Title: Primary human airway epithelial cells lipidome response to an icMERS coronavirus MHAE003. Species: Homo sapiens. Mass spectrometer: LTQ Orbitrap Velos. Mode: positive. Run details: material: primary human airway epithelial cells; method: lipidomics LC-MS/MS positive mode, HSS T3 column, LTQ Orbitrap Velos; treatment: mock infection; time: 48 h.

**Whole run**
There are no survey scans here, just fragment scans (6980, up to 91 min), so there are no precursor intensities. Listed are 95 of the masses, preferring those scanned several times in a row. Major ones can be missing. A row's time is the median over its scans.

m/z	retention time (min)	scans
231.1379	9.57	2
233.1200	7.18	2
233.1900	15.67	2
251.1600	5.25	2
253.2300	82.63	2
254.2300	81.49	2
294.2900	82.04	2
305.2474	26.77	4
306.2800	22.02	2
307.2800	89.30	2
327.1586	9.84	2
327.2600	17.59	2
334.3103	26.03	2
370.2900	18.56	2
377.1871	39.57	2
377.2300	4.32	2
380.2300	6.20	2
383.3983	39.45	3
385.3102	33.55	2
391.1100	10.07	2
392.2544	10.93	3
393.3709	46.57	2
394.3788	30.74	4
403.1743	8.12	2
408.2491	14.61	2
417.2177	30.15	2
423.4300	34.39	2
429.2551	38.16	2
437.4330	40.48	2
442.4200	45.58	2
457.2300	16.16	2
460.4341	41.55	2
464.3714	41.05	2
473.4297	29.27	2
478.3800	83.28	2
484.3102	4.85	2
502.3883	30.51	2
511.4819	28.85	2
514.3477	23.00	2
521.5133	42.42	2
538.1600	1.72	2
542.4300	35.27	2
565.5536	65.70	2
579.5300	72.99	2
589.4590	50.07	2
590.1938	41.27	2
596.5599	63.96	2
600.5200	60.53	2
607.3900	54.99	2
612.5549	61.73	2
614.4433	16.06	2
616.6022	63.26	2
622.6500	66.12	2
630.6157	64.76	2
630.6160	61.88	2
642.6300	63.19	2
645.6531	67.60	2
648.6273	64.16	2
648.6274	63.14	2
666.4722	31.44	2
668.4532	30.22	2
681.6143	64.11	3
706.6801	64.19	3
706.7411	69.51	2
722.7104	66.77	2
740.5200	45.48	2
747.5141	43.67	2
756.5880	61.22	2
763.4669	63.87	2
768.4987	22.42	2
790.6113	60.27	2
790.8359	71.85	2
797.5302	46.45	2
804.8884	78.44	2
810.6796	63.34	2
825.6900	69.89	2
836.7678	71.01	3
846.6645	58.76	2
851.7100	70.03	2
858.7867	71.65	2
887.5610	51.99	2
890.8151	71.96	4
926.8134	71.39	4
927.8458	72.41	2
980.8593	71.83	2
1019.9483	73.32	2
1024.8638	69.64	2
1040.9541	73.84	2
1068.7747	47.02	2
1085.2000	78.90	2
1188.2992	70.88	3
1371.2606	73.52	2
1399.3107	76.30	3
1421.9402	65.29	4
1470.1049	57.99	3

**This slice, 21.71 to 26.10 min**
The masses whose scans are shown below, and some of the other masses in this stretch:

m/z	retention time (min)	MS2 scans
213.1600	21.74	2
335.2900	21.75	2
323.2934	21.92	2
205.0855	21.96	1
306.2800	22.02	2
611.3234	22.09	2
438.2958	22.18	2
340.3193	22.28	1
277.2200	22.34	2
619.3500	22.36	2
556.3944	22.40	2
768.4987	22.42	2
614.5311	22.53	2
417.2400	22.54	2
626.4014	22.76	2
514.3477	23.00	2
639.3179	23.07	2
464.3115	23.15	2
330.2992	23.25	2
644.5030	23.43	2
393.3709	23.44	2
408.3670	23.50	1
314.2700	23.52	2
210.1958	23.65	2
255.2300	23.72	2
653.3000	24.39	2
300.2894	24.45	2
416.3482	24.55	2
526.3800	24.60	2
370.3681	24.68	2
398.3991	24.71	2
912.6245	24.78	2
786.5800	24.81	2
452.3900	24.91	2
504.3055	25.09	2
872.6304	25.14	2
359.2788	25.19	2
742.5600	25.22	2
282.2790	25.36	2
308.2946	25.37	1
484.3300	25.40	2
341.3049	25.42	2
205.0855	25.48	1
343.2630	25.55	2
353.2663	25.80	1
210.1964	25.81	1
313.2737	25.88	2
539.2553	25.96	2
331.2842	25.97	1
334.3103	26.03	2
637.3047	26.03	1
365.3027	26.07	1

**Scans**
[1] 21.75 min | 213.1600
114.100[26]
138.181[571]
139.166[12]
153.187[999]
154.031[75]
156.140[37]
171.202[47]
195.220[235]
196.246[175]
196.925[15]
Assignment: Ion formula C11H21N2O2+; adduct and structure open. A better scan would help confirm this. Some main peaks are unassigned, so the spectrum may be mixed.

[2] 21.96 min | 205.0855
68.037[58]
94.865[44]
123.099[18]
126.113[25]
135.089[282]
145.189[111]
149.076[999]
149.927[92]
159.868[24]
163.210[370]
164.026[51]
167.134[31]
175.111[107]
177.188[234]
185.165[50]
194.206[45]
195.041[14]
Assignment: Ion formula C12H13O3+; adduct and structure open. A better scan would help confirm this. Some main peaks are unassigned, so the spectrum may be mixed.

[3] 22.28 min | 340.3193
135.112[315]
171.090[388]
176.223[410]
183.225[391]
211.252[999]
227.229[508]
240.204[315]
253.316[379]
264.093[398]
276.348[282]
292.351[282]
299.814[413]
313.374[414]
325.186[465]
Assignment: Best ion formula, uncertain: C21H42NO2+. A better scan would help confirm this. Some main peaks are unassigned, so the spectrum may be mixed.

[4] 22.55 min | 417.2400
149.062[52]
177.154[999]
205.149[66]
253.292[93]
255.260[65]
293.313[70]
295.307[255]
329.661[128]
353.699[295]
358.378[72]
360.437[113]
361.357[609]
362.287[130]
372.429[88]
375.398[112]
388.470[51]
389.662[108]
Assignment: Ion formula C19H39NaO6P+; adduct and structure open. A better scan would help confirm this.

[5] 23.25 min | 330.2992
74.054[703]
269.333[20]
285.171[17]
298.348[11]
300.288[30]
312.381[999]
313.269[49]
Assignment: Best ion formula, uncertain: C19H40NO3+. Some main peaks are unassigned, so the spectrum may be mixed.

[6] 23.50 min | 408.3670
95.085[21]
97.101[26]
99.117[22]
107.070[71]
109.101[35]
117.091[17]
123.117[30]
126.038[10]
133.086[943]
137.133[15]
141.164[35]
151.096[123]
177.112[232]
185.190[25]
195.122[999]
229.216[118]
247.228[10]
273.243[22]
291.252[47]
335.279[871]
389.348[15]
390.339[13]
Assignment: Likely formula C22H46O5 ([M+NH4]+, ion C22H50NO5+). Estimated probability 0.88. Likely class: Organooxygen compounds.
Assigned peaks: 107.070: C4H11O3+ | 151.096: C6H15O4+ | 195.122: C8H19O5+ | 291.252: C16H35O4+ | 335.279: C18H39O5+ (loss of C4H11N)
Possible structures for C22H46O5 [M+NH4]+ (probability): 2-[2-[2-(2-tetradecoxyethoxy)ethoxy]ethoxy]ethanol, CCCCCCCCCCCCCCOCCOCCOCCOCCO (47%) | CCCCCCCCCCC(C)CCOCCOCCOCCOCCO (in silico) (3%) | something else (50%)

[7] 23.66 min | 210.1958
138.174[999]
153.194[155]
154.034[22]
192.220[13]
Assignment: Ion formula C12H24N3+; adduct and structure open. A better scan would help confirm this. Some main peaks are unassigned, so the spectrum may be mixed.

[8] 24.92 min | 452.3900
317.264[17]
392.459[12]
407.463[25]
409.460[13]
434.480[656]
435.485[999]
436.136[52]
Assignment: Best ion formula, uncertain: C24H54NO6+. A better scan would help confirm this. Some main peaks are unassigned, so the spectrum may be mixed.

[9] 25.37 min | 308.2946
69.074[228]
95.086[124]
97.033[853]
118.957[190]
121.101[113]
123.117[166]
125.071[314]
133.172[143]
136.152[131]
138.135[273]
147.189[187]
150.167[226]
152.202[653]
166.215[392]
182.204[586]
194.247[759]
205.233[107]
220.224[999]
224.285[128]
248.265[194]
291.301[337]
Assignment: Best ion formula, uncertain: C20H38NO+. A better scan would help confirm this.

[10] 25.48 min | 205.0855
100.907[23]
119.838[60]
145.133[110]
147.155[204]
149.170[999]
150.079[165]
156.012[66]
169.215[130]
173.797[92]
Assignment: Ion formula C12H13O3+; adduct and structure open. A better scan would help confirm this. Some main peaks are unassigned, so the spectrum may be mixed.

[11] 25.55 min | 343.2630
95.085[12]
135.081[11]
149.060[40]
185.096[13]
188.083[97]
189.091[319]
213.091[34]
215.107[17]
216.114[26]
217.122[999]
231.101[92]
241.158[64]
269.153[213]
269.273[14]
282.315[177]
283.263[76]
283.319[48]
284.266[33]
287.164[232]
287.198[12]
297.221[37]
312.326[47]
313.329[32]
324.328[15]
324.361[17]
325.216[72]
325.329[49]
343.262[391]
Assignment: Ranked ion formulas (unconfirmed): C23H35O2+, score 0.17.

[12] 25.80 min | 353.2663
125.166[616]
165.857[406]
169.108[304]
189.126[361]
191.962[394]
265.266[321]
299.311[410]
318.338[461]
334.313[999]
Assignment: Best ion formula, uncertain: C19H38NaO4+. Another ion of the same compound would help confirm this.

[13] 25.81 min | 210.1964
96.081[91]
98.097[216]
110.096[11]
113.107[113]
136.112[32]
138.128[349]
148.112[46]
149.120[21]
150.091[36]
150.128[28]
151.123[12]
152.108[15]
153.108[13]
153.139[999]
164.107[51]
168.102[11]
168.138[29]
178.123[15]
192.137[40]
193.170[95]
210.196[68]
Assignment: Likely formula C12H23N3 ([M+H]+, ion C12H24N3+). Estimated probability 0.85.
Assigned peaks: 96.081: C6H10N+ | 98.097: C6H12N+ | 113.107: C6H13N2+ (loss of C6H11N) | 138.128: C9H16N+ (loss of C3H8N2) | 153.139: C9H17N2+ (loss of C3H7N) | 193.170: C12H21N2+ (loss of NH3) | 210.196: precursor

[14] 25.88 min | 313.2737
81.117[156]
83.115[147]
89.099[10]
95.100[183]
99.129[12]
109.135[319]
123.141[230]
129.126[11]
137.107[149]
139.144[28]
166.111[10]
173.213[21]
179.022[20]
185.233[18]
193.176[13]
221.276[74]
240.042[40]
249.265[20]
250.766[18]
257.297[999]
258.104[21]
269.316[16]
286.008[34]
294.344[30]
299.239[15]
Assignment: Ion formula C19H37O3+; adduct and structure open. A better scan would help confirm this. Some main peaks are unassigned, so the spectrum may be mixed.

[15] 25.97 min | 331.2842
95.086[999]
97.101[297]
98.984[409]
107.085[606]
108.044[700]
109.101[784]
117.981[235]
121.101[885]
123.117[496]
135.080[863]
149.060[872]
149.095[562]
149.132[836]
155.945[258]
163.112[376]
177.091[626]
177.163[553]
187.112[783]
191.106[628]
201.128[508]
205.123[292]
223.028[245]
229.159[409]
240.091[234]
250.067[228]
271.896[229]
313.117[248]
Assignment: Best ion formula, uncertain: C19H39O4+. Estimated probability 0.51.
Assigned peaks: 95.086: C7H11+ | 97.101: C7H13+ | 107.085: C8H11+ | 109.101: C8H13+ | 121.101: C9H13+ | 123.117: C9H15+ | 135.080: C9H11O+ | 149.095: C10H13O+ | 149.132: C11H17+ | 163.112: C11H15O+ | 177.163: C13H21+

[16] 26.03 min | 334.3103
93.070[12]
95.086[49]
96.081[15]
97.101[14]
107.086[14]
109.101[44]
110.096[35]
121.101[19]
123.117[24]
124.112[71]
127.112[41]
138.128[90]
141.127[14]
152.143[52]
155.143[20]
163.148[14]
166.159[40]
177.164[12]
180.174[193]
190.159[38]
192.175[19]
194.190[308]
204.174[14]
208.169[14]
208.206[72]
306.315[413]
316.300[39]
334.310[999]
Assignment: Ion formula C22H40NO+; adduct and structure open. Estimated probability 0.99.
Assigned peaks: 95.086: C7H11+ | 109.101: C8H13+ | 110.096: C7H12N+ | 121.101: C9H13+ | 123.117: C9H15+ | 124.112: C8H14N+ | 127.112: C8H15O+ | 138.128: C9H16N+ | 152.143: C10H18N+ | 155.143: C10H19O+ | 166.159: C11H20N+ | 180.174: C12H22N+ | 190.159: C13H20N+ | 192.175: C13H22N+ | 194.190: C13H24N+ | 208.206: C14H26N+ | 306.315: C21H40N+ (loss of CO) | 316.300: C22H38N+ (loss of H2O) | 334.310: precursor

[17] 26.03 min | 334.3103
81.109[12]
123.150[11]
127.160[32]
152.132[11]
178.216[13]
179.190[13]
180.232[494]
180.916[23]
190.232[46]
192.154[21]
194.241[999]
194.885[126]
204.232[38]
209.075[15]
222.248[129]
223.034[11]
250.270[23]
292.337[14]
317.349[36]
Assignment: Ion formula C22H40NO+; adduct and structure open. A better scan would help confirm this. Some main peaks are unassigned, so the spectrum may be mixed.

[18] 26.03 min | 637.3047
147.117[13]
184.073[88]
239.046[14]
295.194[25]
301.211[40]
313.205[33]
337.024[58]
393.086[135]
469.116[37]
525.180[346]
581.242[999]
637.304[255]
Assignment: Best ion formula, uncertain: C33H51O8P2+. A better scan would help confirm this. Estimated probability 0.66.
Assigned peaks: 393.086: C15H23O8P2+ | 525.180: C25H35O8P2+ | 581.242: C29H43O8P2+ (loss of C4H8) | 637.304: precursor
Possible structures for C33H50O8P2 [M+H]+ (probability): CC(C)(C)c1ccc(OP2(=O)OCC3(CO2)COP(=O)(Oc2ccc(C(C)(C)C)cc2C(C)(C)C)OC3)c(C(C)(C)C)c1 (40%) | something else (60%)

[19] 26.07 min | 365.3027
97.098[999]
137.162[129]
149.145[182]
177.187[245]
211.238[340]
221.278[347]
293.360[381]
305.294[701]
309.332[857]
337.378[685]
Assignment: Best ion formula, uncertain: C23H41O3+. A better scan would help confirm this. Some main peaks are unassigned, so the spectrum may be mixed.

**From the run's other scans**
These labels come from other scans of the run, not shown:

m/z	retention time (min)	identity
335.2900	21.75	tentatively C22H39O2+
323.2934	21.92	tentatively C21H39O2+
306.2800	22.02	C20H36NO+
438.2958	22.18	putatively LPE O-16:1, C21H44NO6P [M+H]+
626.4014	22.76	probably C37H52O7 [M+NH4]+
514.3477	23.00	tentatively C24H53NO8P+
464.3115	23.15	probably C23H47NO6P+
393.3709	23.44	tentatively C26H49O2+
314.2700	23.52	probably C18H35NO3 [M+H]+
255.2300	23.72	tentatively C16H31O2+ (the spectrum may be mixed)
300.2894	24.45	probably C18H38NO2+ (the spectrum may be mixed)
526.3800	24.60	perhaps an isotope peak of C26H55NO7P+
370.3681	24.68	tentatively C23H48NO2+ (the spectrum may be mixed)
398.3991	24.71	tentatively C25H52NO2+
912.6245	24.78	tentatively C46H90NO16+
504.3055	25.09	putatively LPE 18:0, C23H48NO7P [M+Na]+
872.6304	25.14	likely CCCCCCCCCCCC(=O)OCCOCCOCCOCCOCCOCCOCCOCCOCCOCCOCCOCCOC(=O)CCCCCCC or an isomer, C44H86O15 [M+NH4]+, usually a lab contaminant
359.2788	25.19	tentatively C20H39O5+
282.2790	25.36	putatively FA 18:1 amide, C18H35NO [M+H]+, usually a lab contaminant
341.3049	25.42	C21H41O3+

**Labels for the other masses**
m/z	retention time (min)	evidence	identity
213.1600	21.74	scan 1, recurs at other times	probably C11H21N2O2+ (the spectrum may be mixed) (perhaps background, or a peak's tail)
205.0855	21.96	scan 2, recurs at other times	probably C12H13O3+ (the spectrum may be mixed) (perhaps background, or a peak's tail)
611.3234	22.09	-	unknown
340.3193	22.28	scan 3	tentatively C21H42NO2+ (the spectrum may be mixed)
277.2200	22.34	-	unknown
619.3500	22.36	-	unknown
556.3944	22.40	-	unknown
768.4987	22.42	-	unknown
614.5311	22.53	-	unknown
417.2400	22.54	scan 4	probably C19H39NaO6P+
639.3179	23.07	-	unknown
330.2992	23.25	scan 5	tentatively C19H40NO3+ (the spectrum may be mixed)
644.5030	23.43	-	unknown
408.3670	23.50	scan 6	probably C22H46O5 [M+NH4]+
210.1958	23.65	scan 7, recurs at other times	probably C12H24N3+ (the spectrum may be mixed) (perhaps background, or a peak's tail)
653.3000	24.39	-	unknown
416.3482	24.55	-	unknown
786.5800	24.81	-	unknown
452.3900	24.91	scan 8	tentatively C24H54NO6+ (the spectrum may be mixed)
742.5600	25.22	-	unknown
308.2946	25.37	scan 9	tentatively C20H38NO+
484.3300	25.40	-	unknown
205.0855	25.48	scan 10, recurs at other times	probably C12H13O3+ (the spectrum may be mixed) (perhaps background, or a peak's tail)
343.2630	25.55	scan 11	unknown
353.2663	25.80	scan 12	tentatively C19H38NaO4+
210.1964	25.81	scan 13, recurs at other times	probably C12H23N3 [M+H]+ (perhaps background, or a peak's tail)
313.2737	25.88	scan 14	probably C19H37O3+ (the spectrum may be mixed)
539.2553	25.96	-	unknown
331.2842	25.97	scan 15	tentatively C19H39O4+
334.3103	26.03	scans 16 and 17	C22H40NO+
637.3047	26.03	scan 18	tentatively C33H51O8P2+
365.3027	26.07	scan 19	tentatively C23H41O3+ (the spectrum may be mixed)